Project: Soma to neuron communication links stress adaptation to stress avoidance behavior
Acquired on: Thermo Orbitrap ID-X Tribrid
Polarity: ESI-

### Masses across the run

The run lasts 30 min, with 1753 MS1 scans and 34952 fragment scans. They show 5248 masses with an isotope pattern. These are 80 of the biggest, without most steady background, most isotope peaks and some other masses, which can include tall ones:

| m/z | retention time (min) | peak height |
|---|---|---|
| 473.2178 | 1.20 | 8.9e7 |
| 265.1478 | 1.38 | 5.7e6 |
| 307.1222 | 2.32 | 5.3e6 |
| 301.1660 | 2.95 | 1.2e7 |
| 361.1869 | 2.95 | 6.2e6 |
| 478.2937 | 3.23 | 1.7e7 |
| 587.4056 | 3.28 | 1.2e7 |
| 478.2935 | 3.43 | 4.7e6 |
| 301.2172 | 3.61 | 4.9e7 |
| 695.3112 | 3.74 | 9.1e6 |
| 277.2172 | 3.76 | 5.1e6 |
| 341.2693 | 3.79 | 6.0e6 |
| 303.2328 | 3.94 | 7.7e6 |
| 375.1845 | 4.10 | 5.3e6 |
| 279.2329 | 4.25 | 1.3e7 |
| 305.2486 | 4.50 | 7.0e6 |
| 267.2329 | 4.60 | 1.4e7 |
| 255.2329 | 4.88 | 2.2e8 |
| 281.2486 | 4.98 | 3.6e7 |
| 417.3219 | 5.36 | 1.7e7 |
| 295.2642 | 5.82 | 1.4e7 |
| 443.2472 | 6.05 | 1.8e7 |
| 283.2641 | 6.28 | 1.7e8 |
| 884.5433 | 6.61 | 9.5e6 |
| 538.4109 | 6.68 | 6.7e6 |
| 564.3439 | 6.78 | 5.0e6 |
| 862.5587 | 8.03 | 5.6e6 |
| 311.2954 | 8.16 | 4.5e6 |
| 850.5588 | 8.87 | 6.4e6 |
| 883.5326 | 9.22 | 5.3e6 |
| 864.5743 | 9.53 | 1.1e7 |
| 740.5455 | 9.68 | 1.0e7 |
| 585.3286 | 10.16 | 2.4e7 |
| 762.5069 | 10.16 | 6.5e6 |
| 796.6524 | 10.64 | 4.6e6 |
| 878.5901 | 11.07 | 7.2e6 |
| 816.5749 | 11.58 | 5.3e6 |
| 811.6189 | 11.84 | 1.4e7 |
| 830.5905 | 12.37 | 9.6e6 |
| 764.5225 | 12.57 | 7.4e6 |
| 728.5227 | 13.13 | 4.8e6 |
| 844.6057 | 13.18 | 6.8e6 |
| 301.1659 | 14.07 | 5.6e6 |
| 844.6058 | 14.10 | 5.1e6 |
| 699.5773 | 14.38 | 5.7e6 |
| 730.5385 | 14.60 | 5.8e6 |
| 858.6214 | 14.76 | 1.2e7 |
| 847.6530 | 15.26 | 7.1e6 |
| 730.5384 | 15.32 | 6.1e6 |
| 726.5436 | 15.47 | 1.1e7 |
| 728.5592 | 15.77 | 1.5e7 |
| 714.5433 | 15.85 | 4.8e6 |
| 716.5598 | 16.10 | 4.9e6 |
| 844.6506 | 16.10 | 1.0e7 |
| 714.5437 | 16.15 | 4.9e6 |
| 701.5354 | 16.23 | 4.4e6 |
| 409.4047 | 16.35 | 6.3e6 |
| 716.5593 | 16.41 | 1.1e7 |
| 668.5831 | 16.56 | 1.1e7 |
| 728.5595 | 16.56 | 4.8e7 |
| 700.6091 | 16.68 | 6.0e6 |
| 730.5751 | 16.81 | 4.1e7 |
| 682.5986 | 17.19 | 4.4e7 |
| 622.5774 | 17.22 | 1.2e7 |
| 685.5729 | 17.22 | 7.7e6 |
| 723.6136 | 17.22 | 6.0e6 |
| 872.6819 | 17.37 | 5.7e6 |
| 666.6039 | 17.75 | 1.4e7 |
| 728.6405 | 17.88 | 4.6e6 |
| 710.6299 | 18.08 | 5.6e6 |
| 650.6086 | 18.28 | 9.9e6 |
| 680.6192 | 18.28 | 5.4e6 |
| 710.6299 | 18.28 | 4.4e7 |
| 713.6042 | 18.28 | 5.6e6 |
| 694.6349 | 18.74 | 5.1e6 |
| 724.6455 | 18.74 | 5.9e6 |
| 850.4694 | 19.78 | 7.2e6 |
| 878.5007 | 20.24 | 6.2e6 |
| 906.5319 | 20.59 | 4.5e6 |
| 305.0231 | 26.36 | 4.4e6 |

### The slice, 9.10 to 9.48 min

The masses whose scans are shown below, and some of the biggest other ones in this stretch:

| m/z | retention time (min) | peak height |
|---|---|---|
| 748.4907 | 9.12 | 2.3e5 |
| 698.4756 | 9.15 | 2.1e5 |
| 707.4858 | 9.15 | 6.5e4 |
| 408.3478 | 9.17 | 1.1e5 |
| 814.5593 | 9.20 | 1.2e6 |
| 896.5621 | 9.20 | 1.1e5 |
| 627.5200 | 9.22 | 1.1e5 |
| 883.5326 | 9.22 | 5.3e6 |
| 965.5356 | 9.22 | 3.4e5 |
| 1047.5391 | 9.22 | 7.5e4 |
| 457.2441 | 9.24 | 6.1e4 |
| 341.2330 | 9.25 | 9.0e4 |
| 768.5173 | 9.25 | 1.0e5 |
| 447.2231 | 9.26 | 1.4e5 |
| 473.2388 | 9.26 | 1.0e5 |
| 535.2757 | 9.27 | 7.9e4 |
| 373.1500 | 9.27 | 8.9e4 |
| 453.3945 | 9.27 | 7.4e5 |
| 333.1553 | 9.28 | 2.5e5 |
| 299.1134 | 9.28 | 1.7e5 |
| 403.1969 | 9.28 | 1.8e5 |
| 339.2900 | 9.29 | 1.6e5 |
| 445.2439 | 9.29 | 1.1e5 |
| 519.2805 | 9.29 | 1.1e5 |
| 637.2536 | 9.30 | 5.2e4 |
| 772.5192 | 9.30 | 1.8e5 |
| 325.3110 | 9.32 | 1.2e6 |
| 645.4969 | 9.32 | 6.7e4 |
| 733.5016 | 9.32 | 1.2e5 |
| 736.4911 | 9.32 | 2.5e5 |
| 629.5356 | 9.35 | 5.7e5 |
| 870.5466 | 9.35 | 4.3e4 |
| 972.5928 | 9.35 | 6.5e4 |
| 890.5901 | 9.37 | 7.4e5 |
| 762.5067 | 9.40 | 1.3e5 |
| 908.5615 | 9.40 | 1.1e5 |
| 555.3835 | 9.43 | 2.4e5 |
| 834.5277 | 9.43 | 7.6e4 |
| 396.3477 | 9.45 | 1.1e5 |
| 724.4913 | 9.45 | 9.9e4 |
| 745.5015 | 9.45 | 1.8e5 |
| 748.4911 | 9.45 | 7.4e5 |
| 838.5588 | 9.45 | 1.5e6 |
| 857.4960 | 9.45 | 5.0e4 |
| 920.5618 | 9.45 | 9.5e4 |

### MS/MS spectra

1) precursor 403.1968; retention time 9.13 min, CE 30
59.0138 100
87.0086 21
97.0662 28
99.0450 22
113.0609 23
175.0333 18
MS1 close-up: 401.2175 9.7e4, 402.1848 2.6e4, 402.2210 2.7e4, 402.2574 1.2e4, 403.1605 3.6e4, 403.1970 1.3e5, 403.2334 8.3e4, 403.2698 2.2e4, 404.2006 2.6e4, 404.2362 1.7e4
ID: Ion formula C19H31O9-; adduct and structure open.

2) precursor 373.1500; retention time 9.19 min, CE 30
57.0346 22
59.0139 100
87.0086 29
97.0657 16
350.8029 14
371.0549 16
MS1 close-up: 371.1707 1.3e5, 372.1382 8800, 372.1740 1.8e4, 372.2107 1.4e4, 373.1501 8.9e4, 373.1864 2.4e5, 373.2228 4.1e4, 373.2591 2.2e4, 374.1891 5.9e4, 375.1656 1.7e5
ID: Ion formula C17H25O9-; adduct and structure open. A better scan would help confirm this. The spectrum may be mixed.

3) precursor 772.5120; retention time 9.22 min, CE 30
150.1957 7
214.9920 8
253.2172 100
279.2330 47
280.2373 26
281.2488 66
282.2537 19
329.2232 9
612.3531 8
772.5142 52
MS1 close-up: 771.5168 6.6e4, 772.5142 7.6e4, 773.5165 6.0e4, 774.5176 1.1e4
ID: Tentative composition C41H75NO10P-. The call may need more than this one scan.
Candidates for C41H76NO10P [M-H]-, with the chance of each: 0.09 CCCCCC=CCC=CCCCCCCCC(=O)OC(COC(=O)CCCCCCCCCCCCCCC)COP(=O)(O)OCCNCC(=O)O; 0.91 other

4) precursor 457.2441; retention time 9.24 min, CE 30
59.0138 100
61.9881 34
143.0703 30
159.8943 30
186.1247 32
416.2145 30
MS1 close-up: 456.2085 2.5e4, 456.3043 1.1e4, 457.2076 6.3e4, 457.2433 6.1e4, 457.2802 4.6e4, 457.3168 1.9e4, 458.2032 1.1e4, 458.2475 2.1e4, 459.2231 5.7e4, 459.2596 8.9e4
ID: Tentative composition C23H37O9-. A better scan would help confirm this. The spectrum may be mixed.

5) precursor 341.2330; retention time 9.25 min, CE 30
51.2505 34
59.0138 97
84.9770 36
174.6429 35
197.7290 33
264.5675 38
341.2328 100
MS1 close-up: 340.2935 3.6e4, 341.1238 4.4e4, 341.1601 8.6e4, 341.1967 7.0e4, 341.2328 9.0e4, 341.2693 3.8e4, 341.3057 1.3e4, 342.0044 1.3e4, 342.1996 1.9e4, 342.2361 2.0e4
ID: Tentative composition C19H33O5-. A better scan would help confirm this. The spectrum may be mixed.

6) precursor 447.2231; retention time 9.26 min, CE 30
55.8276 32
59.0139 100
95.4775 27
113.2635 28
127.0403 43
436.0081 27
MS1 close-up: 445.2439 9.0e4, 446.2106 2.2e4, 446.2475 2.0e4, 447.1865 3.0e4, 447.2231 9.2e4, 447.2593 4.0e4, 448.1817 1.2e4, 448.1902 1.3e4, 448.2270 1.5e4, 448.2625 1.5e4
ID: Fragment formulas: 127.0403 C6H7O3-, 59.0139 C2H3O2-. Tentative composition C21H35O10-.

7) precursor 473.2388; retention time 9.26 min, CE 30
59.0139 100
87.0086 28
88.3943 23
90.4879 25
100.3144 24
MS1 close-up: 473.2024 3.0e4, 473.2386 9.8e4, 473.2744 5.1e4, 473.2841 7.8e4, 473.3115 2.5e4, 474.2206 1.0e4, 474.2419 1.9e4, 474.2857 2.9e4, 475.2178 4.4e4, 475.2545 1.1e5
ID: Tentative composition C23H37O10-. A better scan would help confirm this. The spectrum may be mixed.

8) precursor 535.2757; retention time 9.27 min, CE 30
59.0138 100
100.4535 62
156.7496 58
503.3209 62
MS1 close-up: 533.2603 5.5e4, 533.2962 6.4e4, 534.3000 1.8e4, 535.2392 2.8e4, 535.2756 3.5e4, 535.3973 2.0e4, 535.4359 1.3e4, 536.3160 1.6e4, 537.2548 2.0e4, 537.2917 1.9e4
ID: Tentative composition C25H43O12-. This ion alone may not settle the call. Some main peaks are unassigned, so the spectrum may be mixed. The spectrum may be mixed.

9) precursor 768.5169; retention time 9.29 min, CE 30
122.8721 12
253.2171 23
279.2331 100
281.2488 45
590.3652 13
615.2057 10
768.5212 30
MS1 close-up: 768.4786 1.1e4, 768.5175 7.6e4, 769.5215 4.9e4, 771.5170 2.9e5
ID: A weak lead: PS O-36:4, C42H76NO9P, [M-H]-. A better scan would help confirm this.

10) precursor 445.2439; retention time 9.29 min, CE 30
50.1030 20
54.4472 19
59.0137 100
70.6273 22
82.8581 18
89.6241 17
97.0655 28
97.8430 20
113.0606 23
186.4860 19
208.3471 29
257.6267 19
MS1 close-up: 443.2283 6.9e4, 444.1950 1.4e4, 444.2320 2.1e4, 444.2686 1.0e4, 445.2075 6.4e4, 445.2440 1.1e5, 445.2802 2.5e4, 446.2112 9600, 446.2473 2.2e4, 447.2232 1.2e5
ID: Peaks explained: 113.0606 C6H9O2-, 97.0655 C6H9O-, 59.0137 C2H3O2-. Ion formula C22H37O9-; adduct and structure open. Some main peaks are unassigned, so the spectrum may be mixed.

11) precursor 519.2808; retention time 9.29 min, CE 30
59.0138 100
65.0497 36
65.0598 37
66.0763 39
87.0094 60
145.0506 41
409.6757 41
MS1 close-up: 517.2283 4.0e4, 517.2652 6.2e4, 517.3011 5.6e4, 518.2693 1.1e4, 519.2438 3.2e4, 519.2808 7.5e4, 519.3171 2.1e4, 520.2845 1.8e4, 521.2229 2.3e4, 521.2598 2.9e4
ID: Tentative composition C25H43O11-. This ion alone may not settle the call.

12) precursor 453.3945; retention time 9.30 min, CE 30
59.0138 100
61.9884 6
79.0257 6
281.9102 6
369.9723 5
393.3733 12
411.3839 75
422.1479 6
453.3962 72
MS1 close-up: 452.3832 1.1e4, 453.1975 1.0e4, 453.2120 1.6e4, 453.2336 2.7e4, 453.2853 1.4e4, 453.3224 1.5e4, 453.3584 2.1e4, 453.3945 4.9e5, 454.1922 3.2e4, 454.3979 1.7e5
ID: Peaks explained: 411.3839 C26H51O3-, 393.3733 C26H49O2-, 59.0138 C2H3O2-. Ion formula C28H53O4-; adduct and structure open.

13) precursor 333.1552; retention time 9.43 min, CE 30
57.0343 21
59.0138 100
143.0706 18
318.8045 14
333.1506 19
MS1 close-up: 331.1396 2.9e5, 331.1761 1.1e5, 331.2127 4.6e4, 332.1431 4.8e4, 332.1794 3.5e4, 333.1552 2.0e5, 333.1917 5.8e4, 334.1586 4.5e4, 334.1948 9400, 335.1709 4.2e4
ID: Fragment formulas: 143.0706 C7H11O3-, 59.0138 C2H3O2-, 57.0343 C3H5O-. Tentative composition C15H25O8-.

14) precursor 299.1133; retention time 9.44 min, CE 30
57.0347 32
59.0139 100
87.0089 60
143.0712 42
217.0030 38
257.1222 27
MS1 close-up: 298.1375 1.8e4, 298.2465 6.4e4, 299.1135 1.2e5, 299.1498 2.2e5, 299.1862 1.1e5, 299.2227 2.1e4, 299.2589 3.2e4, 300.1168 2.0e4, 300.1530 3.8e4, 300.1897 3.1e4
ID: Tentative composition C14H19O7-. The spectrum may be mixed.

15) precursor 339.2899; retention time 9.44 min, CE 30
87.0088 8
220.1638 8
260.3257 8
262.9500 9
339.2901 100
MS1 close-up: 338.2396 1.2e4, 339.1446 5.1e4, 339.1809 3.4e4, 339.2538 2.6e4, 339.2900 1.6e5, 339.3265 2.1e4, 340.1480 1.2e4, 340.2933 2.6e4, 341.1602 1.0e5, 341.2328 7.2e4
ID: Tentative composition C21H39O3-. A better scan would help confirm this.

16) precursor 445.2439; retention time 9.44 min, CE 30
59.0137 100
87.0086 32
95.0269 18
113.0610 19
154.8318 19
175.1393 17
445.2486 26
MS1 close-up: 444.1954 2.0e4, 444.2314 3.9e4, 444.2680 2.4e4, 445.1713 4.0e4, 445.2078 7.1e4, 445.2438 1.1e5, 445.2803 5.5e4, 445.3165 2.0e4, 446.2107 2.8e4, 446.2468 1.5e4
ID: Tentative composition C22H37O9-. The spectrum may be mixed.

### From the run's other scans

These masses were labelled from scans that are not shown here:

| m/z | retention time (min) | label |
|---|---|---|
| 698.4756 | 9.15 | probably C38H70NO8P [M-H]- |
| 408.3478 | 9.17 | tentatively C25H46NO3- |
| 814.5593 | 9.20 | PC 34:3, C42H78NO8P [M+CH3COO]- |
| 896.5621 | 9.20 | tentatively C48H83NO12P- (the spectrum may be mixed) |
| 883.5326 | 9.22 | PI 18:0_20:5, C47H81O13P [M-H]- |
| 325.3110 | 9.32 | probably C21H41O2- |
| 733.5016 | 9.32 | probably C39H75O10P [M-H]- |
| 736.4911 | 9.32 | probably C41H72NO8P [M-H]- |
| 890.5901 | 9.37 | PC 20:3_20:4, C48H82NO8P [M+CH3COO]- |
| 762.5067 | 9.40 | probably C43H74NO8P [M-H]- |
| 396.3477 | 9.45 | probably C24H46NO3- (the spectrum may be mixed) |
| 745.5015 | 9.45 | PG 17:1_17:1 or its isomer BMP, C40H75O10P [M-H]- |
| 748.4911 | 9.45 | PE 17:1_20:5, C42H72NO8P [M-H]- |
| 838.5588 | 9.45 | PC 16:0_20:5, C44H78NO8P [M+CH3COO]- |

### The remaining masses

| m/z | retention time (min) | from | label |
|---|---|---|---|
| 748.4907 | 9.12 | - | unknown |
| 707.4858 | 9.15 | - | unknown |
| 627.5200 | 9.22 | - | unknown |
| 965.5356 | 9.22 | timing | probably [M-H+CH3COONa]- of the molecule that gives 883.5326 (PI 18:0_20:5) |
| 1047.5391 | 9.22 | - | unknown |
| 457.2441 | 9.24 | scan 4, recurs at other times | tentatively C23H37O9- (the spectrum may be mixed) (perhaps background, or a peak's tail) |
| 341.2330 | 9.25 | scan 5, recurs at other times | tentatively C19H33O5- (the spectrum may be mixed) (perhaps background, or a peak's tail) |
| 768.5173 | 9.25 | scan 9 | tentatively PS O-36:4, C42H76NO9P [M-H]- |
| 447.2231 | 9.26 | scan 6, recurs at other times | tentatively C21H35O10- (perhaps background, or a peak's tail) |
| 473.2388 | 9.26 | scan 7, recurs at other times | tentatively C23H37O10- (the spectrum may be mixed) (perhaps background, or a peak's tail) |
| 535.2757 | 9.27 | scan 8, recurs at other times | tentatively C25H43O12- (the spectrum may be mixed) (perhaps background, or a peak's tail) |
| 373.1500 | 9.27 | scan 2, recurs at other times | probably C17H25O9- (the spectrum may be mixed) (perhaps background, or a peak's tail) |
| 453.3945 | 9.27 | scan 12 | C28H53O4- |
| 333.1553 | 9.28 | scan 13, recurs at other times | tentatively C15H25O8- (perhaps background, or a peak's tail) |
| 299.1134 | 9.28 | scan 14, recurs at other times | tentatively C14H19O7- (the spectrum may be mixed) (perhaps background, or a peak's tail) |
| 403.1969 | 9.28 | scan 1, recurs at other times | C19H31O9- (perhaps background, or a peak's tail) |
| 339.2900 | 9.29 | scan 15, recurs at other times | tentatively C21H39O3- (perhaps background, or a peak's tail) |
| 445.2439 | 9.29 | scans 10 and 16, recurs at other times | probably C22H37O9- (the spectrum may be mixed) (perhaps background, or a peak's tail) |
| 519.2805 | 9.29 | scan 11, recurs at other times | tentatively C25H43O11- (perhaps background, or a peak's tail) |
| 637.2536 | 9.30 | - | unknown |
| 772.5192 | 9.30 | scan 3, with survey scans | probably an isotope peak of 771.5170, and not the ion that its scan alone suggests |
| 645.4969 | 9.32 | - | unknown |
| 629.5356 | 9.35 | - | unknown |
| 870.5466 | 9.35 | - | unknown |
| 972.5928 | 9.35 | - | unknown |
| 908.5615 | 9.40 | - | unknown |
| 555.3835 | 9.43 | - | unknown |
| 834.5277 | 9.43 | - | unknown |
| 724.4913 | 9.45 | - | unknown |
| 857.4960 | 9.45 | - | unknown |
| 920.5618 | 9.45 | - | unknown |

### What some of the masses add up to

- At 9.22 min, 2 masses probably come from one molecule, PI 18:0_20:5 (C47H81O13P): 883.5326 [M-H]- and 965.5356 [M-H+CH3COONa]-.